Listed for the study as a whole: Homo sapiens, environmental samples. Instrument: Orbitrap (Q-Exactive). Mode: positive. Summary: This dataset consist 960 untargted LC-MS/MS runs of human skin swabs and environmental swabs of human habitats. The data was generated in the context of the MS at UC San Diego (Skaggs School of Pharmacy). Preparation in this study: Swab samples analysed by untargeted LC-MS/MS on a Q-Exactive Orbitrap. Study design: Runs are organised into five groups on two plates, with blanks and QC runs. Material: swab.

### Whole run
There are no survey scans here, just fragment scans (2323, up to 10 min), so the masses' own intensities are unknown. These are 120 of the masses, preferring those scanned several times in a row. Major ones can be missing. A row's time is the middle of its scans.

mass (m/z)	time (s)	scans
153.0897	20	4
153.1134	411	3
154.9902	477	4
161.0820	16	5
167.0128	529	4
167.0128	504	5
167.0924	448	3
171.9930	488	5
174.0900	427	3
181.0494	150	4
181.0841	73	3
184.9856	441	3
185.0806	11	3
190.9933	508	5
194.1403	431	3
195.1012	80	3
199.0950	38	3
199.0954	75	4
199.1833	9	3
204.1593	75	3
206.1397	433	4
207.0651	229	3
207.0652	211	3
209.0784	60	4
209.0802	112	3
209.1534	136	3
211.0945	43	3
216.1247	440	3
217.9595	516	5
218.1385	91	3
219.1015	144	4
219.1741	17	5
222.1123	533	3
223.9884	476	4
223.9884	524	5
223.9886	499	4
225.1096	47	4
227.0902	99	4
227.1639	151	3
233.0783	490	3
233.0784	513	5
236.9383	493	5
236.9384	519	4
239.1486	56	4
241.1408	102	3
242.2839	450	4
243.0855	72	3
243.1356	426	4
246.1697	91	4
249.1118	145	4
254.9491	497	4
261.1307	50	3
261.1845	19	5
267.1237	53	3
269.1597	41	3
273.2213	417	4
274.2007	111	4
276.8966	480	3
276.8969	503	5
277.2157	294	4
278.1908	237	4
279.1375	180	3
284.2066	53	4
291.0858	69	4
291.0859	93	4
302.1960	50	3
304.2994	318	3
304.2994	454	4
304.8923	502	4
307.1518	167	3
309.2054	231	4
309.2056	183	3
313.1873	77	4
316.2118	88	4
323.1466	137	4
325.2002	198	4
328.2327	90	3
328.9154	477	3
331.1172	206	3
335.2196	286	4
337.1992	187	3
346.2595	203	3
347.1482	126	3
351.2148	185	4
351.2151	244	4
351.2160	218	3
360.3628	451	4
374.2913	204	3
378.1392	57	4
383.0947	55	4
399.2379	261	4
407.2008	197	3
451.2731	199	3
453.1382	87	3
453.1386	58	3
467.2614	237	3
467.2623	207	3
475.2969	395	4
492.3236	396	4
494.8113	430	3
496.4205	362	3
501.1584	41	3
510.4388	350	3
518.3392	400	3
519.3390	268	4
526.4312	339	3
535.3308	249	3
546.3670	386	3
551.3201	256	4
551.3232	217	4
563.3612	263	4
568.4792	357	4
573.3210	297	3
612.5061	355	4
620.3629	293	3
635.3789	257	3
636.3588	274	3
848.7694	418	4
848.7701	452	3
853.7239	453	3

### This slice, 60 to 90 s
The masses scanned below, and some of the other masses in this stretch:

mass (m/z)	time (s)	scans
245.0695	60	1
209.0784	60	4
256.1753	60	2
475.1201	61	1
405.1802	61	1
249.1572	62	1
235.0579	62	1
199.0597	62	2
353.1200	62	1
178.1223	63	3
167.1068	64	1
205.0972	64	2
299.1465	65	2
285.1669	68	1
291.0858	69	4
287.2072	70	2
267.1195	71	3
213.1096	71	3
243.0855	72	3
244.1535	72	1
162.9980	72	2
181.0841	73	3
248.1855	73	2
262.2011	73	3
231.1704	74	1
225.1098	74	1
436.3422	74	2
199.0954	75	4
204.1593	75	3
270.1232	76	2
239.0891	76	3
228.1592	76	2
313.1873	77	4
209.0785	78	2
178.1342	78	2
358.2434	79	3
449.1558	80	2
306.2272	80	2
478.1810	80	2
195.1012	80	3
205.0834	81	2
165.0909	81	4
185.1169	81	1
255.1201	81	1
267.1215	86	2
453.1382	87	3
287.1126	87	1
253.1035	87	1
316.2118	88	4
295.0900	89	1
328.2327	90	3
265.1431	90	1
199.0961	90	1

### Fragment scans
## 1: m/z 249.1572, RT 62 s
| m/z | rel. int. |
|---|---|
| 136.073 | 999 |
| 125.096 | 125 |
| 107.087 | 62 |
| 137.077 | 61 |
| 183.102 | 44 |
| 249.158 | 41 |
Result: Composition C12H22N2NaO2+; not identified further.
Annotated peaks:
136.073 = C6H11NNaO+
249.158 = C12H22N2NaO2+ (precursor)

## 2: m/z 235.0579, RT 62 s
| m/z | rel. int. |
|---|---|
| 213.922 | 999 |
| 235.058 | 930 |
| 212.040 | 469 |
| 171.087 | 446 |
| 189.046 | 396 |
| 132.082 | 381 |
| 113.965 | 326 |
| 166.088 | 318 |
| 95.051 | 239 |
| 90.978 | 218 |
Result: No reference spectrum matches. No confident formula. Small ions: 171.087 C6H11N4O2+.

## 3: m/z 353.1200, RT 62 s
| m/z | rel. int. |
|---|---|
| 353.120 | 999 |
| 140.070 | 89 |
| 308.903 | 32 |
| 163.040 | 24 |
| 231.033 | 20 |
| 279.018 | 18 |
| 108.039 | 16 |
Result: Tentative composition C15H22NaO8+. This scan alone may not settle the call.

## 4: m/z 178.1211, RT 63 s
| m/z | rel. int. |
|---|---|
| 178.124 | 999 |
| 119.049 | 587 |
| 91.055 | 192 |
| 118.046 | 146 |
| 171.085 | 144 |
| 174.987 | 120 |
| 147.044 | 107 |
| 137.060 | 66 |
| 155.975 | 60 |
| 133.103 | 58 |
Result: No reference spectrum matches. No confident formula.

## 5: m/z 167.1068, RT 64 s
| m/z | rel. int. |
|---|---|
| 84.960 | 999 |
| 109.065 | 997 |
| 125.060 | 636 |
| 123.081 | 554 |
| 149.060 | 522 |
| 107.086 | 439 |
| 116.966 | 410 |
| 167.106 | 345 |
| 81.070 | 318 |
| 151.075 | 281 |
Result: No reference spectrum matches. No confident formula. Losses from the precursor: C3H6 to 125.060, C2H4O2 to 107.086. Small ions: 125.060 C7H9O2+, 109.065 C7H9O+, 107.086 C8H11+, 81.070 C6H9+.

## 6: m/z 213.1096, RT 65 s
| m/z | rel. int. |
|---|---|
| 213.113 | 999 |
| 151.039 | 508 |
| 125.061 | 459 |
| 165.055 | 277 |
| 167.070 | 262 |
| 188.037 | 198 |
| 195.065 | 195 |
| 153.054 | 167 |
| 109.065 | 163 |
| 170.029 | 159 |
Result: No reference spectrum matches. No confident formula. Small ions: 153.054 C8H9O3+.

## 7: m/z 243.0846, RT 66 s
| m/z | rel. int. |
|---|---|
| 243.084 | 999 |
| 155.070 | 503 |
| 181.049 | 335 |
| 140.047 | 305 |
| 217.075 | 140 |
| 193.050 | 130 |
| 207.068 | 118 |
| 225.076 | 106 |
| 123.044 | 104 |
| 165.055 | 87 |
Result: Tentative composition C9H16NaO6+. This ion alone may not settle the call.

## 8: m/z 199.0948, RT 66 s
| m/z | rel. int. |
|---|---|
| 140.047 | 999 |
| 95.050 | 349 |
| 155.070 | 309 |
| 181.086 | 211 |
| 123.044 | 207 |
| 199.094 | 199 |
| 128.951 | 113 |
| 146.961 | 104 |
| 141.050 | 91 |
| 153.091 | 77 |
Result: Tentative composition C8H16NaO4+. This ion alone may not settle the call.

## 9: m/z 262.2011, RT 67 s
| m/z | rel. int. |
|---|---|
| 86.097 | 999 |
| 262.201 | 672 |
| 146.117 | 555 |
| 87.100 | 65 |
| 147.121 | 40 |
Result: Likely formula C13H27NO4 ([M+H]+, ion C13H28NO4+).
Annotated peaks:
86.097 = C5H12N+
146.117 = C7H16NO2+
262.201 = C13H28NO4+ (precursor)

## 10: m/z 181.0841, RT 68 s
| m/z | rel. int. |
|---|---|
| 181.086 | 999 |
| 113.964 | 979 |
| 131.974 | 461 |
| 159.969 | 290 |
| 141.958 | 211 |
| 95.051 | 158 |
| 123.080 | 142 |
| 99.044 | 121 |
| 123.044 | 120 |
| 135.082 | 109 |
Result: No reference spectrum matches. No confident formula. Small ions: 123.044 C7H7O2+, 99.044 C5H7O2+.

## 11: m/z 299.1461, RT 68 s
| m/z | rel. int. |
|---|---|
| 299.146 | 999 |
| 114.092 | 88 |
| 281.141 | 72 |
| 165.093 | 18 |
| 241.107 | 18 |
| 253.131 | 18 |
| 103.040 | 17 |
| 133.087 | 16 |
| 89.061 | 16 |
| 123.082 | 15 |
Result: Tentative composition C13H24NaO6+. This scan alone may not settle the call.

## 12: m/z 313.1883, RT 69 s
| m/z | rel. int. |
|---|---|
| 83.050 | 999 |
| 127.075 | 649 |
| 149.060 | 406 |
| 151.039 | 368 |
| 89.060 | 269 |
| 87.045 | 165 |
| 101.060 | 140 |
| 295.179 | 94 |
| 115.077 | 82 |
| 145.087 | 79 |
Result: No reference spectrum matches. No confident formula. Small ions: 127.075 C7H11O2+, 101.060 C5H9O2+, 89.060 C4H9O2+, 87.045 C4H7O2+, 83.050 C5H7O+. Possible markers: 89.060 (polyethylene glycol unit).

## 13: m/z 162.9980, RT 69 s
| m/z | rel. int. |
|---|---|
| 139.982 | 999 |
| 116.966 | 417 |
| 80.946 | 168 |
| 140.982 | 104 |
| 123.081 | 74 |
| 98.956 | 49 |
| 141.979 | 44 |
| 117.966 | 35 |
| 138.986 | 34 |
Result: Reads as inorganic or metal-containing ion.

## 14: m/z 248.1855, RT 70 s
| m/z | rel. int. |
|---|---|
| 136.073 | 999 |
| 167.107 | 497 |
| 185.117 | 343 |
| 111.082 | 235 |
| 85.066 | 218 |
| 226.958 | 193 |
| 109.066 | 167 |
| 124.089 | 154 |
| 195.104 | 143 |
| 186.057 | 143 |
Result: Tentative composition C12H26NO4+.
Annotated peaks:
167.107 = C10H15O2+
185.117 = C10H17O3+

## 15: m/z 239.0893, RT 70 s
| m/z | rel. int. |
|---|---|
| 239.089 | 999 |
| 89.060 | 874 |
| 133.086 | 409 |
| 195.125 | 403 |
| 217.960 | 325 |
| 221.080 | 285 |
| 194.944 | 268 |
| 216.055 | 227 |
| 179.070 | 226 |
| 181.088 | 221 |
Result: Tentative composition C10H16NaO5+. This scan alone may not settle the call.

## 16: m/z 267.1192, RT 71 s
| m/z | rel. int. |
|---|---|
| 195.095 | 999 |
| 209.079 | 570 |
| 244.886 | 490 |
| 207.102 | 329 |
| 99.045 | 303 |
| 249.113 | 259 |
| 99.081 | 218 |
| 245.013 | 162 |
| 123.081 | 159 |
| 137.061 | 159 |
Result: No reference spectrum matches. No confident formula.

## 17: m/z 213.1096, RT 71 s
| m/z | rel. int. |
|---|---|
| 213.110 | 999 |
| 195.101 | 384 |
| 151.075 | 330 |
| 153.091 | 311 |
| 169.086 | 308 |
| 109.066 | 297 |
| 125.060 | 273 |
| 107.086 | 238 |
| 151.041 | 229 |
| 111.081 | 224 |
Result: Tentative composition C9H18NaO4+. The call may need more than this one scan.

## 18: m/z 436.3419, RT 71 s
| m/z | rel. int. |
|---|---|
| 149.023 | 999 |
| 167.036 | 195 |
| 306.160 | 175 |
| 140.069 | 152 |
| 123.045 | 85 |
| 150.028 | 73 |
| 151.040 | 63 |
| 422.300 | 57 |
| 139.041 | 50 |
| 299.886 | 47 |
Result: Tentative composition C26H46NO4+. This scan alone may not settle the call.
Annotated peaks:
149.023 = C8H5O3+
Chance of each structure for C26H42O4 [M+NH4]+:
Dinonyl phthalate, CCCCCCCCCOC(=O)c1ccccc1C(=O)OCCCCCCCCC 0.16
2-octadecoxycarbonylbenzoic acid, CCCCCCCCCCCCCCCCCCOC(=O)c1ccccc1C(=O)O 0.06
2-(16-methylheptadecan-7-yloxycarbonyl)benzoic acid, CCCCCCC(CCCCCCCCC(C)C)OC(=O)c1ccccc1C(=O)O 0.04
Octyl decyl phthalate, CCCCCCCCCCOC(=O)c1ccccc1C(=O)OCCCCCCCC 0.04
2-(11-methylheptadecoxycarbonyl)benzoic acid, CCCCCCC(C)CCCCCCCCCCOC(=O)c1ccccc1C(=O)O 0.03
none of these 0.67

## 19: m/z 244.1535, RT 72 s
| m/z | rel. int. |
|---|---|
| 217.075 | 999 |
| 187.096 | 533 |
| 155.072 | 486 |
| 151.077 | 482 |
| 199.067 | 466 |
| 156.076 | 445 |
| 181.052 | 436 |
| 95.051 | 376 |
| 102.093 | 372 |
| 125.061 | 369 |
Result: Tentative composition C12H22NO4+. This scan alone may not settle the call. Much of the strong signal is not assigned to this ion.

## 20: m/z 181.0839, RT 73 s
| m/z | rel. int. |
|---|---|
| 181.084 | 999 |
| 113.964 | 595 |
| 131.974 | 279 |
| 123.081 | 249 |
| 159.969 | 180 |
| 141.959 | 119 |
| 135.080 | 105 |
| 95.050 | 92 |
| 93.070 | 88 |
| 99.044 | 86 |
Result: Tentative composition C8H14NaO3+. This ion alone may not settle the call.

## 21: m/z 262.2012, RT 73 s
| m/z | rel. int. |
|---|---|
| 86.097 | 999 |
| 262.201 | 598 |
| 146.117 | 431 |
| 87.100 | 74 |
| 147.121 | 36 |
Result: Likely formula C13H27NO4 ([M+H]+, ion C13H28NO4+).
Annotated peaks:
86.097 = C5H12N+
146.117 = C7H16NO2+
262.201 = C13H28NO4+ (precursor)

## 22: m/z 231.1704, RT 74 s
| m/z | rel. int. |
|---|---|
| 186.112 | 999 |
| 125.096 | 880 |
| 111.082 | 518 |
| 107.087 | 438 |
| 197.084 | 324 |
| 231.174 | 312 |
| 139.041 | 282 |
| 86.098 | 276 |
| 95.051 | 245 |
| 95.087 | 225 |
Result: Composition C11H23N2O3+; not identified further. This scan alone may not settle the call.

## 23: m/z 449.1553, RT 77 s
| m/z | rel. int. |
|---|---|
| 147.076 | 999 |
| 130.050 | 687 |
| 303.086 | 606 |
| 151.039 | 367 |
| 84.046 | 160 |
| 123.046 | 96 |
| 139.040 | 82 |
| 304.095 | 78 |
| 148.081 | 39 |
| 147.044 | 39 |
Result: Likely formula C21H24N2O9 ([M+H]+, ion C21H25N2O9+).
Annotated peaks:
130.050 = C5H8NO3+
147.076 = C5H11N2O3+
151.039 = C8H7O3+
303.086 = C16H15O6+
Chance of each structure for C21H24N2O9 [M+H]+:
NC(=O)CCC(NCc1c(O)cc(O)c2c1OC(c1ccc(O)c(O)c1)C(O)C2)C(=O)O (in silico) 0.15
none of these 0.85

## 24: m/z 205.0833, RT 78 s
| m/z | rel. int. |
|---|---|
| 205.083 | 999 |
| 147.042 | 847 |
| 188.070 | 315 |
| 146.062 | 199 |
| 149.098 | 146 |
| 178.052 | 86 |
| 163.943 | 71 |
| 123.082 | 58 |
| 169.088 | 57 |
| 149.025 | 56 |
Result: Likely formula C10H14O3 ([M+Na]+, ion C10H14NaO3+). This scan alone may not settle the call.
Annotated peaks:
147.042 = C7H8NaO2+ (loss of C3H6O)
205.083 = C10H14NaO3+ (precursor)

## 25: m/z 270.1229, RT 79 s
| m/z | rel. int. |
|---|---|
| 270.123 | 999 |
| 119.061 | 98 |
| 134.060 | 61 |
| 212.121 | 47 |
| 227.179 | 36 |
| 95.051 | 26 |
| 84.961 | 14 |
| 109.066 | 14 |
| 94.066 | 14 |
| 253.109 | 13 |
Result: Tentative composition C15H16N3O2+.

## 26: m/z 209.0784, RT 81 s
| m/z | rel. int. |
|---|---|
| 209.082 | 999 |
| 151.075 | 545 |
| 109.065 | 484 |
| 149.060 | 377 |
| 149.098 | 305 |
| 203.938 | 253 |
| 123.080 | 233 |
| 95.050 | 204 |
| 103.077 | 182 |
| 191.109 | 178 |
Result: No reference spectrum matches. No confident formula. Small ions: 109.065 C7H9O+, 95.050 C6H7O+.

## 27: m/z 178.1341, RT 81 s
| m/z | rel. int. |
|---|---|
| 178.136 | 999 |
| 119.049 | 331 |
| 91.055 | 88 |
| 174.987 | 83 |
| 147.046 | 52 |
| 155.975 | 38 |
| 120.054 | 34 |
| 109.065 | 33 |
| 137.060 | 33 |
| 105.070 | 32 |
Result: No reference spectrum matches. No confident formula. Small ions: 109.065 C7H9O+, 105.070 C8H9+, 91.055 C7H7+. Possible markers: 91.055 (benzyl or tropylium).

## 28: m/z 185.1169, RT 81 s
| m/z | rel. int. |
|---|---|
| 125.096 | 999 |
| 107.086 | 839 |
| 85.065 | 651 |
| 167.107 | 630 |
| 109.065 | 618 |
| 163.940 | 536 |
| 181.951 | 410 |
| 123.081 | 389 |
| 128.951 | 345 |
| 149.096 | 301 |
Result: Likely formula C10H16O3 ([M+H]+, ion C10H17O3+).
Annotated peaks:
85.065 = C5H9O+
107.086 = C8H11+ (loss of C2H6O3)
109.065 = C7H9O+ (loss of C3H8O2)
149.096 = C10H13O+ (loss of 2 H2O)
167.107 = C10H15O2+ (loss of H2O)
Chance of each structure for C10H16O3 [M+H]+:
3-isopropenyl-6-oxoheptanoic acid, C=C(C)C(CCC(C)=O)CC(=O)O 0.14
none of these 0.86

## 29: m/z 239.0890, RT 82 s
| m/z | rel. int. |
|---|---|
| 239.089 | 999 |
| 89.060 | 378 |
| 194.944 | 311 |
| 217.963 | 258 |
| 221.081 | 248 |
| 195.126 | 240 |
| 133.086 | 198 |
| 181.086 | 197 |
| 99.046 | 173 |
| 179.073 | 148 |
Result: Tentative composition C10H16NaO5+. This scan alone may not settle the call.

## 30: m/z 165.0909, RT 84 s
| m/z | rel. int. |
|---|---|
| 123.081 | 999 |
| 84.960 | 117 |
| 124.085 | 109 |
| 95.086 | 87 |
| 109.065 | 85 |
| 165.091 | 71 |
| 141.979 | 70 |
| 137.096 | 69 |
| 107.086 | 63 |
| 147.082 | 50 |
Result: Likely formula C10H12O2 ([M+H]+, ion C10H13O2+).
Annotated peaks:
95.086 = C7H11+ (loss of C3H2O2)
107.086 = C8H11+ (loss of C2H2O2)
109.065 = C7H9O+ (loss of C3H4O)
137.096 = C9H13O+ (loss of CO)
165.091 = C10H13O2+ (precursor)

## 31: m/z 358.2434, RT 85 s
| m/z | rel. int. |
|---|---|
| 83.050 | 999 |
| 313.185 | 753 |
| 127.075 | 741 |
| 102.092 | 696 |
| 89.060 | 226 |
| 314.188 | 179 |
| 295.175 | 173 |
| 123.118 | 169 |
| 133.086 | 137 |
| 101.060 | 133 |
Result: Tentative composition C15H36NO8+. This scan alone may not settle the call.
Annotated peaks:
83.050 = C5H7O+
89.060 = C4H9O2+
101.060 = C5H9O2+
127.075 = C7H11O2+
133.086 = C6H13O3+
295.175 = C13H27O7+
313.185 = C13H29O8+ (loss of C2H7N)

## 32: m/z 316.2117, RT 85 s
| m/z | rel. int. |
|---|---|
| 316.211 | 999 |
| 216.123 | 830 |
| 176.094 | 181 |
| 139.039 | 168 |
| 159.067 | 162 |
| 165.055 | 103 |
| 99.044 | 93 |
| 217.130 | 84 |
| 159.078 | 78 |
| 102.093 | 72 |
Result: Likely formula C16H29NO5 ([M+H]+, ion C16H30NO5+). This scan alone may not settle the call.
Annotated peaks:
99.044 = C5H7O2+
139.039 = C7H7O3+
159.067 = C10H9NO+•
165.055 = C9H9O3+
216.123 = C10H18NO4+
316.211 = C16H30NO5+ (precursor)
Chance of each structure for C16H29NO5 [M+H]+:
COC(=O)CCC(=O)OCCN1C(C)(C)CC(O)CC1(C)C 0.44
C=C(CC(=O)OC)OOCCN1C(C)(C)CC(O)CC1(C)C 0.05
COC(=O)CCC(=O)OCCN1C(C)(C)CCC(O)C1(C)C 0.03
none of these 0.48

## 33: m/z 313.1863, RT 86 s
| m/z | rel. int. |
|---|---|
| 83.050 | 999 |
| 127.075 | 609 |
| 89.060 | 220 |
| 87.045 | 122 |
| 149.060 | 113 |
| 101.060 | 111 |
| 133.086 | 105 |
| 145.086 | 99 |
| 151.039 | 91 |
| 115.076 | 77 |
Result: Likely formula C13H28O8 ([M+H]+, ion C13H29O8+).
Annotated peaks:
83.050 = C5H7O+
87.045 = C4H7O2+
89.060 = C4H9O2+
101.060 = C5H9O2+
115.076 = C6H11O2+
127.075 = C7H11O2+
133.086 = C6H13O3+
145.086 = C7H13O3+
149.060 = C9H9O2+
151.039 = C8H7O3+
Chance of each structure for C13H28O8 [M+H]+:
pentaerythritol ethoxylate (3/4 EO/OH), OCCOCC(COCCO)(COCCO)COCCO 0.17
OCCOCCOCC(CO)(COCCO)COCCO 0.05
none of these 0.78

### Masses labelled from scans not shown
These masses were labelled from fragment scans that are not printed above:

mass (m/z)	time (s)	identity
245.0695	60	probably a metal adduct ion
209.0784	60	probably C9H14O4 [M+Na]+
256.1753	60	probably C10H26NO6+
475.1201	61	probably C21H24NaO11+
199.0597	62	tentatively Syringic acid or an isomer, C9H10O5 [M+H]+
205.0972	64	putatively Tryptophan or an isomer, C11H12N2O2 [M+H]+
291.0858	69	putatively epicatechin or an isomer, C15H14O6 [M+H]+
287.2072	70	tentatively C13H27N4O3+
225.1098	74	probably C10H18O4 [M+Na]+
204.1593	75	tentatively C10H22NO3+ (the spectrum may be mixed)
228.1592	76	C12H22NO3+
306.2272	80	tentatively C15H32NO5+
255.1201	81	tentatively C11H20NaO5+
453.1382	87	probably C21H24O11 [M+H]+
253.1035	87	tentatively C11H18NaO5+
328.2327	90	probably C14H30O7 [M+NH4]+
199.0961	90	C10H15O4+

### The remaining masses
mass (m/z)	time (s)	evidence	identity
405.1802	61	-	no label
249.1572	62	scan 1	C12H22N2NaO2+
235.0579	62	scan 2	no label
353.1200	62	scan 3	tentatively C15H22NaO8+
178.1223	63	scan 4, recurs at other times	no label (perhaps background, or a peak's tail)
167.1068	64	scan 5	no label
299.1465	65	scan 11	tentatively C13H24NaO6+
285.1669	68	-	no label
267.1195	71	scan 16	no label
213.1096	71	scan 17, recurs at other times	tentatively C9H18NaO4+ (perhaps background, or a peak's tail)
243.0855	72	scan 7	tentatively C9H16NaO6+
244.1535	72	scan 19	tentatively C12H22NO4+ (the spectrum may be mixed)
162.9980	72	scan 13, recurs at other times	probably an inorganic or metal-containing ion (perhaps background, or a peak's tail)
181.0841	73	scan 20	tentatively C8H14NaO3+
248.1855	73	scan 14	tentatively C12H26NO4+
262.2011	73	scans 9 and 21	probably C13H27NO4 [M+H]+
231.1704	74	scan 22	probably C11H23N2O3+
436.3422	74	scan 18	tentatively C26H46NO4+
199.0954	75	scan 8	tentatively C8H16NaO4+
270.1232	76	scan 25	tentatively C15H16N3O2+
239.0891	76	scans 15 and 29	tentatively C10H16NaO5+
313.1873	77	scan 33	probably C13H28O8 [M+H]+
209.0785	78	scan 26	no label
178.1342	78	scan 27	no label
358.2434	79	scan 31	tentatively C15H36NO8+
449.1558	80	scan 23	probably C21H24N2O9 [M+H]+
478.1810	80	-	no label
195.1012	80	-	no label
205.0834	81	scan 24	probably C10H14O3 [M+Na]+
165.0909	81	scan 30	probably C10H12O2 [M+H]+
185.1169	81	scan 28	probably C10H16O3 [M+H]+
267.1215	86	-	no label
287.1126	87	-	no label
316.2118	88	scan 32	probably C16H29NO5 [M+H]+
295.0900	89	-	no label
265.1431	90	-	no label